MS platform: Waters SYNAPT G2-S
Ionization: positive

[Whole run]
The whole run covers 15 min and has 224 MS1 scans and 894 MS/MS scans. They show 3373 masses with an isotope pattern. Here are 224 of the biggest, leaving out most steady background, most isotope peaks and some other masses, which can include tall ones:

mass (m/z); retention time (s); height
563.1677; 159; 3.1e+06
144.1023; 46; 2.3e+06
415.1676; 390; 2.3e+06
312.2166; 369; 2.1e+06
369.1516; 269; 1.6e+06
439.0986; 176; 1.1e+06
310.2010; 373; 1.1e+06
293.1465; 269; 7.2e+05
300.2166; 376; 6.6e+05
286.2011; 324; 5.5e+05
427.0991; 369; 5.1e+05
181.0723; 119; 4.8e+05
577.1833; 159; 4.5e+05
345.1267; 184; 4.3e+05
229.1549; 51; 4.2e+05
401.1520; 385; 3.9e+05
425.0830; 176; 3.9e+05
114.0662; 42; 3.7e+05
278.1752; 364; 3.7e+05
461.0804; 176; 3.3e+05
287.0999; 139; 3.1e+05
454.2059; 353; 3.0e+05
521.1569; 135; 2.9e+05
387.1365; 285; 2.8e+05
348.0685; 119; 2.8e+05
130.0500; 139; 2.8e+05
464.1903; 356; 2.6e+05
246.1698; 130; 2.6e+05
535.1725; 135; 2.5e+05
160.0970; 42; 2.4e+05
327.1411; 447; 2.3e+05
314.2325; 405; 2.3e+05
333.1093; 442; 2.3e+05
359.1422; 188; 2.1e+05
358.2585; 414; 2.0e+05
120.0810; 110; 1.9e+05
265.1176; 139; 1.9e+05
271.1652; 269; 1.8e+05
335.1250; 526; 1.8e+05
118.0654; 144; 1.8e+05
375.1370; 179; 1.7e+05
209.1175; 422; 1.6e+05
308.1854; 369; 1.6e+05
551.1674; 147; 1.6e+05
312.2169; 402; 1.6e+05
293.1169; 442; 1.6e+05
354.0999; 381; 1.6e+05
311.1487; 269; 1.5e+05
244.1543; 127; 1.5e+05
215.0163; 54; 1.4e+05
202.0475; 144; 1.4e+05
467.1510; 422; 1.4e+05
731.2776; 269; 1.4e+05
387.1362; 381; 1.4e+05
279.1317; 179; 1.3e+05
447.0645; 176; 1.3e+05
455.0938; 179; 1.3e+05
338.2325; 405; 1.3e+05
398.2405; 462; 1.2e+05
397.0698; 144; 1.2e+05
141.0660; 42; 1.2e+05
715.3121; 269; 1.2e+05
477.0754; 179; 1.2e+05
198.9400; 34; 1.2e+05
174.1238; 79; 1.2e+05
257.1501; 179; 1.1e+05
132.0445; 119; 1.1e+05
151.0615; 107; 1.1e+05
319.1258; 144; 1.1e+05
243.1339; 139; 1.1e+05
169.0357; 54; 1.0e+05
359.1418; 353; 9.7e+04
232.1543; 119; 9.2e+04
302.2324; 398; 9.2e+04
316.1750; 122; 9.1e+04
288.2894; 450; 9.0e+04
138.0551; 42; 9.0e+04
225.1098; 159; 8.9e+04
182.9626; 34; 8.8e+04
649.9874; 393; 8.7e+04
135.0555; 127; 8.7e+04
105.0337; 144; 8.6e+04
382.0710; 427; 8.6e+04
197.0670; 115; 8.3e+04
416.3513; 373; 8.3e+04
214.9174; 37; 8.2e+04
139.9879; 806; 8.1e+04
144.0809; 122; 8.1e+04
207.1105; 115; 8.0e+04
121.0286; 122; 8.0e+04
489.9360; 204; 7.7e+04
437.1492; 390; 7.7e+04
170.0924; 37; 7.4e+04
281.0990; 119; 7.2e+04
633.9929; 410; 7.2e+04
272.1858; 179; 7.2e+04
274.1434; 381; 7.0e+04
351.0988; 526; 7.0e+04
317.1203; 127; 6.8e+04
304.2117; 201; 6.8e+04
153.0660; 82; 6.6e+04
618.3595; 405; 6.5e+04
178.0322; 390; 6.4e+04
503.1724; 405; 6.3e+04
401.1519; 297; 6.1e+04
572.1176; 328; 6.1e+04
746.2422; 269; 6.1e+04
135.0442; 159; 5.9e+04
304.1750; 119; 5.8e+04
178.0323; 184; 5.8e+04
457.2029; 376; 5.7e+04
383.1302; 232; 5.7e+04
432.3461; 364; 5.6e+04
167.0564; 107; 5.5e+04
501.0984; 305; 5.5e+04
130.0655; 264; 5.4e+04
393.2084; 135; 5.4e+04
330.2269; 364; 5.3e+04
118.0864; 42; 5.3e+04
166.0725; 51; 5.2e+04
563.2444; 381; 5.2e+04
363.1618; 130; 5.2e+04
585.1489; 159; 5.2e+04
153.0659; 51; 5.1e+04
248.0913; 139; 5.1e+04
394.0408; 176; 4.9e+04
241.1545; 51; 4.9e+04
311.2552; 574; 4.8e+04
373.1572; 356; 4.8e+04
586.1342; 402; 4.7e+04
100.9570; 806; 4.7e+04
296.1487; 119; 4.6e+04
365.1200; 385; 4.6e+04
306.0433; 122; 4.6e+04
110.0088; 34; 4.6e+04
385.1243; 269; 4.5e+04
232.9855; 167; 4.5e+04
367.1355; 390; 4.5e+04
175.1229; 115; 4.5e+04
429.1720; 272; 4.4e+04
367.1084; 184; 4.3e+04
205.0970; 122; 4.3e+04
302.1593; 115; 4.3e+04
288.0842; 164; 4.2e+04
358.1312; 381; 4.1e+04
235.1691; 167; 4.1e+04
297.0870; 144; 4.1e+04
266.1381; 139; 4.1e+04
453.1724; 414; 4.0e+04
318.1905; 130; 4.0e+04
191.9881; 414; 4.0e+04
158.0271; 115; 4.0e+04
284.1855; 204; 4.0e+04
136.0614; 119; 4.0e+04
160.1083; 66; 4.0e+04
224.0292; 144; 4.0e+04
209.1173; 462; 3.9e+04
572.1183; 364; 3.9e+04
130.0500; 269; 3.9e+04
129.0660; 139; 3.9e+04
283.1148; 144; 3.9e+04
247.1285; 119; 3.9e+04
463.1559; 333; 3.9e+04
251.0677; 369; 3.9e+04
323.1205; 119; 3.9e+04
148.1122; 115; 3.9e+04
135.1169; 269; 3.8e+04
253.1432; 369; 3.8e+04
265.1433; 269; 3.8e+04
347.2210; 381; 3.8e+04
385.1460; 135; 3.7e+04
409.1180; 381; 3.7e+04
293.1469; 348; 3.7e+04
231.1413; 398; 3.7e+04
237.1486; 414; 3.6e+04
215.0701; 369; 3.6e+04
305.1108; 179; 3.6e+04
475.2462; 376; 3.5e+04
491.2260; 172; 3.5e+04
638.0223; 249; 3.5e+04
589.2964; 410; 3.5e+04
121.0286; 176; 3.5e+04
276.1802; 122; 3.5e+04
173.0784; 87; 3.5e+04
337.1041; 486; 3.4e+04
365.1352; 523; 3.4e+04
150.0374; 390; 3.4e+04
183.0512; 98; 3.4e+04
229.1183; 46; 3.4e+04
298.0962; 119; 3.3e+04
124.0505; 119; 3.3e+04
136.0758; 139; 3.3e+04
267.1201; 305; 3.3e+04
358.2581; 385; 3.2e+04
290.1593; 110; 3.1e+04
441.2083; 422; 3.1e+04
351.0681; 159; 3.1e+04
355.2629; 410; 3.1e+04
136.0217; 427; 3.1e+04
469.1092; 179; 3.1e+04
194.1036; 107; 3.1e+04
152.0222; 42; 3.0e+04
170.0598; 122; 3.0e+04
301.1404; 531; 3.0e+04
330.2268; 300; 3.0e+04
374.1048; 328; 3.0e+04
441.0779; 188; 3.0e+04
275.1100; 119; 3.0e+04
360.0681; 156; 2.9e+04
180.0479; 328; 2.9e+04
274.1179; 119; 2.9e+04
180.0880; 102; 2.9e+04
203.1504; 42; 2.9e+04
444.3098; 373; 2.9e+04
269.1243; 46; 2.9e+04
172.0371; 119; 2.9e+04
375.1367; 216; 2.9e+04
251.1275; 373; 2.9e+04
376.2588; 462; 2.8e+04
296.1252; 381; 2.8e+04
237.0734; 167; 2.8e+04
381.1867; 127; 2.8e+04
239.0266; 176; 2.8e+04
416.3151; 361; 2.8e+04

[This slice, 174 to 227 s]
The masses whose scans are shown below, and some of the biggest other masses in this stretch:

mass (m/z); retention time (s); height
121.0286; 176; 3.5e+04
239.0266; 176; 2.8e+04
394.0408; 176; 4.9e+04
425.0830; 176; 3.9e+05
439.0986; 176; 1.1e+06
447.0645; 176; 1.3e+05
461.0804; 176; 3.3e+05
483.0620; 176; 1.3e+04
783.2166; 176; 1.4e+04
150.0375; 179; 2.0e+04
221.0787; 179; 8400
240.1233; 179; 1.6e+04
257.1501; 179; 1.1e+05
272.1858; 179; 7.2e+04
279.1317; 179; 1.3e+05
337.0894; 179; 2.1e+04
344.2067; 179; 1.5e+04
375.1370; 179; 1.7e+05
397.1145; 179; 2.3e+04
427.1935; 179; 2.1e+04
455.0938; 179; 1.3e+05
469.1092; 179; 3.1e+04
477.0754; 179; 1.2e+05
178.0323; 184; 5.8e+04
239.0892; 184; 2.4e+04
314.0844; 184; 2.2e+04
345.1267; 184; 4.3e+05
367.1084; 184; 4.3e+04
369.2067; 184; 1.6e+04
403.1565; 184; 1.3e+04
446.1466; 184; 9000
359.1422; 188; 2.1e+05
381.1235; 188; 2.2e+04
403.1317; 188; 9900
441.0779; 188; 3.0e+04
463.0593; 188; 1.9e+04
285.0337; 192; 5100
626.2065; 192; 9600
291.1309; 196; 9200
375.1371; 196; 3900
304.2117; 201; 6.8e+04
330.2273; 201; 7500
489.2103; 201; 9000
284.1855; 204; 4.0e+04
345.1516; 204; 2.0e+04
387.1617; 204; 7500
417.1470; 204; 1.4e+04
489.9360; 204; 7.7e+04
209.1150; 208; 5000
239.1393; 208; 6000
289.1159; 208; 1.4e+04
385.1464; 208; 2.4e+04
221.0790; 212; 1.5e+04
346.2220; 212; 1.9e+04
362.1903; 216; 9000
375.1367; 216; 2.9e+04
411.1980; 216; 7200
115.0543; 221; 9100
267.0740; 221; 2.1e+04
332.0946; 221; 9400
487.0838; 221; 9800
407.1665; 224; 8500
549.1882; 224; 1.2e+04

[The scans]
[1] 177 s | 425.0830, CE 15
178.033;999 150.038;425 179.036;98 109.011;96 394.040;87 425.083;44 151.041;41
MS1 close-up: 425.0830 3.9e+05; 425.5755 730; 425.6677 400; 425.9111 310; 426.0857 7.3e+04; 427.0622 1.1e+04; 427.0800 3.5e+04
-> C18H21N2O6S2+; most likely C18H20N2O6S2 as [M+H]+. No structure assigned. Confidence 0.90.
Chance of each structure for C18H20N2O6S2 [M+H]+: CNCCN1C(=O)C(OS(=O)(=O)O)C(c2ccc(O)cc2)Sc2ccccc21 (in silico) (20%); CNCCN1C(=O)C(O)C(c2ccc(OS(=O)(=O)O)cc2)Sc2ccccc21 (in silico) (3%); not listed (77%)

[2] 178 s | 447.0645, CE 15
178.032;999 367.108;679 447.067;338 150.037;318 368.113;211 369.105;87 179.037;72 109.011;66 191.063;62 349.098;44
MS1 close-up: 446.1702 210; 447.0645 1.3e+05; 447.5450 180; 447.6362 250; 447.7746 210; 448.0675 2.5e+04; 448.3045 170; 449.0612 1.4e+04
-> Comes out with scan 1, and together they fit one molecule, C18H20N2O6S2, as [M+H]+ there and [M+Na]+ here. So this ion is probably C18H20N2NaO6S2+.

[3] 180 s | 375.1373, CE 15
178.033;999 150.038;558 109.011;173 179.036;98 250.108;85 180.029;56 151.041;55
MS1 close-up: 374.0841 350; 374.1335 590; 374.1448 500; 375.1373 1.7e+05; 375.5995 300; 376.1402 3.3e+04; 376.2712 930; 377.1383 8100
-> C19H23N2O4S+; most likely C19H22N2O4S as [M+H]+. No structure assigned. Confidence 0.84. Class: Benzothiazepines.

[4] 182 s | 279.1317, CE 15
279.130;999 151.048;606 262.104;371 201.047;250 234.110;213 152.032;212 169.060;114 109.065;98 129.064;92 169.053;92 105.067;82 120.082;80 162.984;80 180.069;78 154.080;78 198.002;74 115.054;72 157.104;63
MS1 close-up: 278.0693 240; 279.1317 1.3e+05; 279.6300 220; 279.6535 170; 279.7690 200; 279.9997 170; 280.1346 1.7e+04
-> Neutral losses: NH3 to 262.104, CH3NO to 234.110. Best ion formula, uncertain: C12H20N2NaO4+. This ion alone may not settle the call. Confidence 0.78.

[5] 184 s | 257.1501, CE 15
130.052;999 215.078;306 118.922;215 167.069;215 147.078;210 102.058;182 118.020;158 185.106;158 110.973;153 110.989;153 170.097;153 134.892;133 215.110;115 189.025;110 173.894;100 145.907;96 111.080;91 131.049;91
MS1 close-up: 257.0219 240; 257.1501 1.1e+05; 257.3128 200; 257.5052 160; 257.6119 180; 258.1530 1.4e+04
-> Best ion formula, uncertain: C12H21N2O4+. This scan alone may not settle the call. Much of the strong signal is not assigned to this ion.

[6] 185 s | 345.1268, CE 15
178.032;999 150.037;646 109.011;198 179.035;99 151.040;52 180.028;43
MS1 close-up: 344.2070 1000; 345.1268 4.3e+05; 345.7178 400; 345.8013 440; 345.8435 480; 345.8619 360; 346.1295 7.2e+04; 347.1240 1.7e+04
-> [M+H]+ of C18H20N2O3S, probably CNCCN1C(=O)C(O)C(c2ccc(O)cc2)Sc2ccccc21. Confidence 0.72. Class: Benzothiazepines.
Chance of each structure for C18H20N2O3S [M+H]+: CNCCN1C(=O)C(O)C(c2ccc(O)cc2)Sc2ccccc21 (72%); not listed (28%)

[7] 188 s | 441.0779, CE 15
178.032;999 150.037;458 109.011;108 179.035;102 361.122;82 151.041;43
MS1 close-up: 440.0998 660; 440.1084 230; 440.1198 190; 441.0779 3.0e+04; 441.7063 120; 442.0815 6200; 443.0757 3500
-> Ranked ion formulas (unconfirmed): C18H21N2O7S2+, score 0.14.

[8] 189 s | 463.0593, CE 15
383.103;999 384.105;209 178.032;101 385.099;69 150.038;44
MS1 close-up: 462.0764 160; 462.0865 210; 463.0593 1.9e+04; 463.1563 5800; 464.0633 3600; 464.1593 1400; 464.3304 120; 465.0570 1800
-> Neutral losses: SO3 to 383.103. Ranked ion formulas (unconfirmed): C18H20N2NaO7S2+, score 0.22.

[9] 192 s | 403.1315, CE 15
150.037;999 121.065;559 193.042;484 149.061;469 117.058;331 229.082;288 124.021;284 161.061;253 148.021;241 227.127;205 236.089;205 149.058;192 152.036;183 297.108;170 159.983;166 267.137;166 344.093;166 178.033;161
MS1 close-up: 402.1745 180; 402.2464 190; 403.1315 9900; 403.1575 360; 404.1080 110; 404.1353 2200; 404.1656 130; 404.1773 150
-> No confident match or formula.

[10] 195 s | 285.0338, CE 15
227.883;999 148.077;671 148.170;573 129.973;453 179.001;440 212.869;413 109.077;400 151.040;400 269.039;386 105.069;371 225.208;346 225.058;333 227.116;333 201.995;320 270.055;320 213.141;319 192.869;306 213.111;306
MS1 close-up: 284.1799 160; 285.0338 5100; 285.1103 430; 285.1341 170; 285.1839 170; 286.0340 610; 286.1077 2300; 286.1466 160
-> No annotation.

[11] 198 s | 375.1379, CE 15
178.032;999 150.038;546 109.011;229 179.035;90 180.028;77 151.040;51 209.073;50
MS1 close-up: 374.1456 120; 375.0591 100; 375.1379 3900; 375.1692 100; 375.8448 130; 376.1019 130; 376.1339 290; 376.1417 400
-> C19H23N2O4S+; most likely C19H22N2O4S as [M+H]+. No structure assigned. Confidence 0.84. Class: Benzothiazepines.

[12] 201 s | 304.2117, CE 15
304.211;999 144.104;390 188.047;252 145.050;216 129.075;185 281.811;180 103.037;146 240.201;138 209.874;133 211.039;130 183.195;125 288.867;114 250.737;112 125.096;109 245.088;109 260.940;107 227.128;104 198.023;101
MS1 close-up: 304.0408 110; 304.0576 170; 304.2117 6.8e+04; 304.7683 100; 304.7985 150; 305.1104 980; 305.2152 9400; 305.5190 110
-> No annotation.

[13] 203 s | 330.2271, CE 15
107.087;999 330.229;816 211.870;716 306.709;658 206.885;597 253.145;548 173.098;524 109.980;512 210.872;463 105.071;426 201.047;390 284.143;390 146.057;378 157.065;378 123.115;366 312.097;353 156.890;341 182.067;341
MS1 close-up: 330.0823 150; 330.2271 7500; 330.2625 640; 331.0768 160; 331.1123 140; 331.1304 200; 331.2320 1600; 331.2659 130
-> Best ion formula, uncertain: C17H32NO5+. This scan alone may not settle the call. Much of the strong signal is not assigned to this ion.

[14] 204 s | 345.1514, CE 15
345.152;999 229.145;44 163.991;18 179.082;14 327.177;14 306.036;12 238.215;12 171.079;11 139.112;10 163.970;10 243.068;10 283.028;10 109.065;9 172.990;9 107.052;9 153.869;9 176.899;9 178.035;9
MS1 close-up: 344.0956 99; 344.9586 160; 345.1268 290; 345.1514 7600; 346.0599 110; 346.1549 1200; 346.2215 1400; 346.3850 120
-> Unassigned.

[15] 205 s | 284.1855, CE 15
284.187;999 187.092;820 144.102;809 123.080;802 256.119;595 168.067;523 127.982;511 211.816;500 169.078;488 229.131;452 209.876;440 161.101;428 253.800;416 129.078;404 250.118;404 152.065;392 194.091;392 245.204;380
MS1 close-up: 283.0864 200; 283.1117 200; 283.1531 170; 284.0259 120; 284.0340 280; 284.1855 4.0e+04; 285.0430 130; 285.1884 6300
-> Best ion formula, uncertain: C15H26NO4+. This scan alone may not settle the call. Much of the strong signal is not assigned to this ion.

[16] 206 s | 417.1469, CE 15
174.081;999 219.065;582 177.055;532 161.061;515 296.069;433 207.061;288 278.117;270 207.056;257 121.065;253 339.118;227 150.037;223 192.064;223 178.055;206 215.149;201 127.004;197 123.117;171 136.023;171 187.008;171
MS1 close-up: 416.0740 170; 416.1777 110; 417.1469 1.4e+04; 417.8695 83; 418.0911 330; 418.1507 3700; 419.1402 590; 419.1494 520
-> Fragments with one fitting formula: 123.117 C9H15+.

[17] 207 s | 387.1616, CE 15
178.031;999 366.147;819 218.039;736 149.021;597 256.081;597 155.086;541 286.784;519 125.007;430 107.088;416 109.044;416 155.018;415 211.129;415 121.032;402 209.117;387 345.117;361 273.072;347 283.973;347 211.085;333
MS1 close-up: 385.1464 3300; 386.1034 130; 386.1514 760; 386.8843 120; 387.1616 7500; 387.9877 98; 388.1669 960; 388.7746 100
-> Neutral losses: C3H6 to 345.117, C6H8O6 to 211.129. The ion is C16H28NaO9+. This scan alone may not settle the call. Much of the strong signal is not assigned to this ion.

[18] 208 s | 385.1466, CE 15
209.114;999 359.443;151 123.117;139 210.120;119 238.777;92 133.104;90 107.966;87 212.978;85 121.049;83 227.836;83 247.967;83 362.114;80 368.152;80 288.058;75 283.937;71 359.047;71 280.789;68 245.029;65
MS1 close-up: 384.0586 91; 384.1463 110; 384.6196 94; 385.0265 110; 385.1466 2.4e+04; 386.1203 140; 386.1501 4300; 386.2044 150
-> Neutral losses: C6H8O6 to 209.114. C16H26NaO9+; most likely C16H26O9 as [M+Na]+. No structure assigned. This scan alone may not settle the call. Confidence 0.93.

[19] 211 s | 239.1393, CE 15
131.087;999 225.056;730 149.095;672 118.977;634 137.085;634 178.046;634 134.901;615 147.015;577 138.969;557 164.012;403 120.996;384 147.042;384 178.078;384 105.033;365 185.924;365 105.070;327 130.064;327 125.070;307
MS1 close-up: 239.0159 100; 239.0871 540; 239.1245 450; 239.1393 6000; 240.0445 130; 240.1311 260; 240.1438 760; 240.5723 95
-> The ion is C12H19N2O3+. This scan alone may not settle the call. Much of the strong signal is not assigned to this ion.

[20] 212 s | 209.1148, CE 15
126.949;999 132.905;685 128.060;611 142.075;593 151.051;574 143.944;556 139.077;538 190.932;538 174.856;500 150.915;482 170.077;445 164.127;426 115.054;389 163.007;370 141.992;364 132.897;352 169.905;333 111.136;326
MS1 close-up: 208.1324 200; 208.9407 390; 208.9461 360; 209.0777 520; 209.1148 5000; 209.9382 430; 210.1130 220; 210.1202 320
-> The ion is C10H18NaO3+. May be an in-source fragment. Much of the strong signal is not assigned to this ion.

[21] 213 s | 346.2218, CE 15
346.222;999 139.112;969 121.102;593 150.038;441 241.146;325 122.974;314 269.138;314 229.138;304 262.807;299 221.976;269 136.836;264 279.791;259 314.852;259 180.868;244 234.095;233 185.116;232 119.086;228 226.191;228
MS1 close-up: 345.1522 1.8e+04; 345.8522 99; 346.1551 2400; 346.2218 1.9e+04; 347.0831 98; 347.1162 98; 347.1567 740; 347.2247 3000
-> Best ion formula, uncertain: C17H32NO6+. This spectrum alone may not be enough to confirm it.

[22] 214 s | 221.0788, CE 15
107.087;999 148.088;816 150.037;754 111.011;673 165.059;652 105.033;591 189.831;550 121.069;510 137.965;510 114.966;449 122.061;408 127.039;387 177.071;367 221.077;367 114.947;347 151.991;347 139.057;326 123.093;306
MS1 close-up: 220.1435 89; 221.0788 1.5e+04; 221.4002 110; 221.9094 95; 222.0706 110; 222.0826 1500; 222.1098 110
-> Best ion formula, uncertain: C10H14NaO4+. This ion alone may not settle the call. Much of the strong signal is not assigned to this ion.

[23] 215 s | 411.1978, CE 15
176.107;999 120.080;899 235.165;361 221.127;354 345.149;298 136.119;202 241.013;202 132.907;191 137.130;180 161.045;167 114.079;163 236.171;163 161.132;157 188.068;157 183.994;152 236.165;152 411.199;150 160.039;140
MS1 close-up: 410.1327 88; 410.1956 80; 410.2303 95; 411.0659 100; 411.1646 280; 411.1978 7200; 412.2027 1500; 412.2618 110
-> Neutral losses: C6H8O6 to 235.165.

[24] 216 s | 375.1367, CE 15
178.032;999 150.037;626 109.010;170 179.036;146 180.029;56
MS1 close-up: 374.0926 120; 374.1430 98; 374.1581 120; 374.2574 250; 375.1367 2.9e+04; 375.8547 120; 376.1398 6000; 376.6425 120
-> C19H23N2O4S+; most likely C19H22N2O4S as [M+H]+. No structure assigned. Confidence 0.84. Class: Benzothiazepines.

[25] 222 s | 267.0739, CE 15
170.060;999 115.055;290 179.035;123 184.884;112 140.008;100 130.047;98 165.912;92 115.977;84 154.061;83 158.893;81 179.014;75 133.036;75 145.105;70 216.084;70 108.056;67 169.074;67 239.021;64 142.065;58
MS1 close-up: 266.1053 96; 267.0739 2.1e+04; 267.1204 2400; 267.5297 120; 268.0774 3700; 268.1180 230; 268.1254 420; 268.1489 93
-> [M+Na]+ of C13H12N2O3, probably Indolyl-3-acryloylglycine, O=C(O)CNC(=O)C=Cc1c[nH]c2ccccc12. Confidence 0.71.
Chance of each structure for C13H12N2O3 [M+Na]+: Indolyl-3-acryloylglycine, O=C(O)CNC(=O)C=Cc1c[nH]c2ccccc12 (71%); not listed (29%)

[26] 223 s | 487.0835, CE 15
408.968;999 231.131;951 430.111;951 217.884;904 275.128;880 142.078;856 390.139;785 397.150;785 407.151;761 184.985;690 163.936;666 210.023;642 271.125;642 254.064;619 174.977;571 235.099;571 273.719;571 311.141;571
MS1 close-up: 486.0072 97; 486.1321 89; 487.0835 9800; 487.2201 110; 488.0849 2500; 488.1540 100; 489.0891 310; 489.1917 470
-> Best ion formula, uncertain: C21H20NaO12+. This scan alone may not settle the call. Much of the strong signal is not assigned to this ion.

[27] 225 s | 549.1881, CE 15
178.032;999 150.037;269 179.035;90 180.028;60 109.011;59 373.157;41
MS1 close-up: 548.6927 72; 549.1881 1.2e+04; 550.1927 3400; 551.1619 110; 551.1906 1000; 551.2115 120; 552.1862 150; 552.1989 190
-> No annotation.

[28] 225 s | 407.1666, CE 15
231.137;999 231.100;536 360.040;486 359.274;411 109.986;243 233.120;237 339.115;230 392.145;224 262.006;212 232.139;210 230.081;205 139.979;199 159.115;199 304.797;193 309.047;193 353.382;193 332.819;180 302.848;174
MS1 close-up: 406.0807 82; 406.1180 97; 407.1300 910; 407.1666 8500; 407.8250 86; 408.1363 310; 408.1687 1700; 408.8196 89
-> Neutral losses: C6H8O6 to 231.137. Best ion formula, uncertain: C19H28NaO8+. This spectrum alone may not be enough to confirm it. Much of the strong signal is not assigned to this ion.

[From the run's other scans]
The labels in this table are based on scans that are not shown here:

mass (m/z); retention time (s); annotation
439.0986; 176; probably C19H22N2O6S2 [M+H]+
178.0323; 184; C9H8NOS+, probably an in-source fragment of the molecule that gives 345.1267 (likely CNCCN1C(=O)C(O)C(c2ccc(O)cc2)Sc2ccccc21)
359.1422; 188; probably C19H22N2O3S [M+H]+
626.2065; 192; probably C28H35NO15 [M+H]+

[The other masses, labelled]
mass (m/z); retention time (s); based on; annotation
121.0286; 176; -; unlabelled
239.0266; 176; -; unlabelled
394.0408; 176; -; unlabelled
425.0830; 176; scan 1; probably C18H20N2O6S2 [M+H]+
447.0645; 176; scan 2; probably C18H20N2O6S2 [M+Na]+
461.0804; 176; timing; probably [M+Na]+ of the molecule that gives 439.0986 (C19H22N2O6S2)
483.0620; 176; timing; probably [M+2Na-H]+ of the molecule that gives 439.0986 (C19H22N2O6S2)
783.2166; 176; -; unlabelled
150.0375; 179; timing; probably an in-source fragment of the molecule that gives 345.1267 (likely CNCCN1C(=O)C(O)C(c2ccc(O)cc2)Sc2ccccc21)
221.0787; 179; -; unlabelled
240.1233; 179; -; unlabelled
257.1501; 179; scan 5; tentatively C12H21N2O4+ (the spectrum may be mixed)
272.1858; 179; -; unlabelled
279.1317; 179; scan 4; tentatively C12H20N2NaO4+
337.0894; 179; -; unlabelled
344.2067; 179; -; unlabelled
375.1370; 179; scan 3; probably C19H22N2O4S [M+H]+
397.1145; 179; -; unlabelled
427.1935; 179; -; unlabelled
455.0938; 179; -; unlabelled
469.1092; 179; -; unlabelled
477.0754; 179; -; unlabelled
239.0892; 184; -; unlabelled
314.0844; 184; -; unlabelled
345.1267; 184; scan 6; likely CNCCN1C(=O)C(O)C(c2ccc(O)cc2)Sc2ccccc21, C18H20N2O3S [M+H]+
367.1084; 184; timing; probably [M+Na]+ of the molecule that gives 345.1267 (likely CNCCN1C(=O)C(O)C(c2ccc(O)cc2)Sc2ccccc21)
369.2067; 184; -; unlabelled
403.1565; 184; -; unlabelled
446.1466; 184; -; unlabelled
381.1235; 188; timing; probably [M+Na]+ of the molecule that gives 359.1422 (C19H22N2O3S)
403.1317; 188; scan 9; unlabelled
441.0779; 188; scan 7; unlabelled
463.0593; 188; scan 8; unlabelled
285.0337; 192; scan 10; unlabelled
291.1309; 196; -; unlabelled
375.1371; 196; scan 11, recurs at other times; probably C19H22N2O4S [M+H]+ (perhaps background, or a peak's tail)
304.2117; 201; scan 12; unlabelled
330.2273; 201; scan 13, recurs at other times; tentatively C17H32NO5+ (the spectrum may be mixed) (perhaps background, or a peak's tail)
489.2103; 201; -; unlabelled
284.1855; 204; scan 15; tentatively C15H26NO4+ (the spectrum may be mixed)
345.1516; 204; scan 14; unlabelled
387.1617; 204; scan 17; probably C16H28NaO9+ (the spectrum may be mixed)
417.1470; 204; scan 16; unlabelled
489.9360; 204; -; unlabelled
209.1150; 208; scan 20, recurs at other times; probably C10H18NaO3+ (the spectrum may be mixed) (perhaps background, or a peak's tail)
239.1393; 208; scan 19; probably C12H19N2O3+ (the spectrum may be mixed)
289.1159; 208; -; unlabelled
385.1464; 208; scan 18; probably C16H26O9 [M+Na]+
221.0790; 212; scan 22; tentatively C10H14NaO4+ (the spectrum may be mixed)
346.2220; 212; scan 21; tentatively C17H32NO6+
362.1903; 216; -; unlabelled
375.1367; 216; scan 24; probably C19H22N2O4S [M+H]+
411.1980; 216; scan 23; unlabelled
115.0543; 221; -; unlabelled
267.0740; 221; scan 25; likely Indolyl-3-acryloylglycine, C13H12N2O3 [M+Na]+
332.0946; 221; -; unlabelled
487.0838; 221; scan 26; tentatively C21H20NaO12+ (the spectrum may be mixed)
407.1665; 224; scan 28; tentatively C19H28NaO8+ (the spectrum may be mixed)
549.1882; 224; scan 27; unlabelled

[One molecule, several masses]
- At 176 s, 3 masses probably come from one molecule, C19H22N2O6S2: 439.0986 [M+H]+, 461.0804 [M+Na]+ and 483.0620 [M+2Na-H]+.
- At 184 s, 4 masses probably come from one molecule, likely CNCCN1C(=O)C(O)C(c2ccc(O)cc2)Sc2ccccc21 (C18H20N2O3S): 345.1267 [M+H]+, 367.1084 [M+Na]+, 150.0375 fragment and 178.0323 fragment.
- At 188 s, 2 masses probably come from one molecule, C19H22N2O3S: 359.1422 [M+H]+ and 381.1235 [M+Na]+.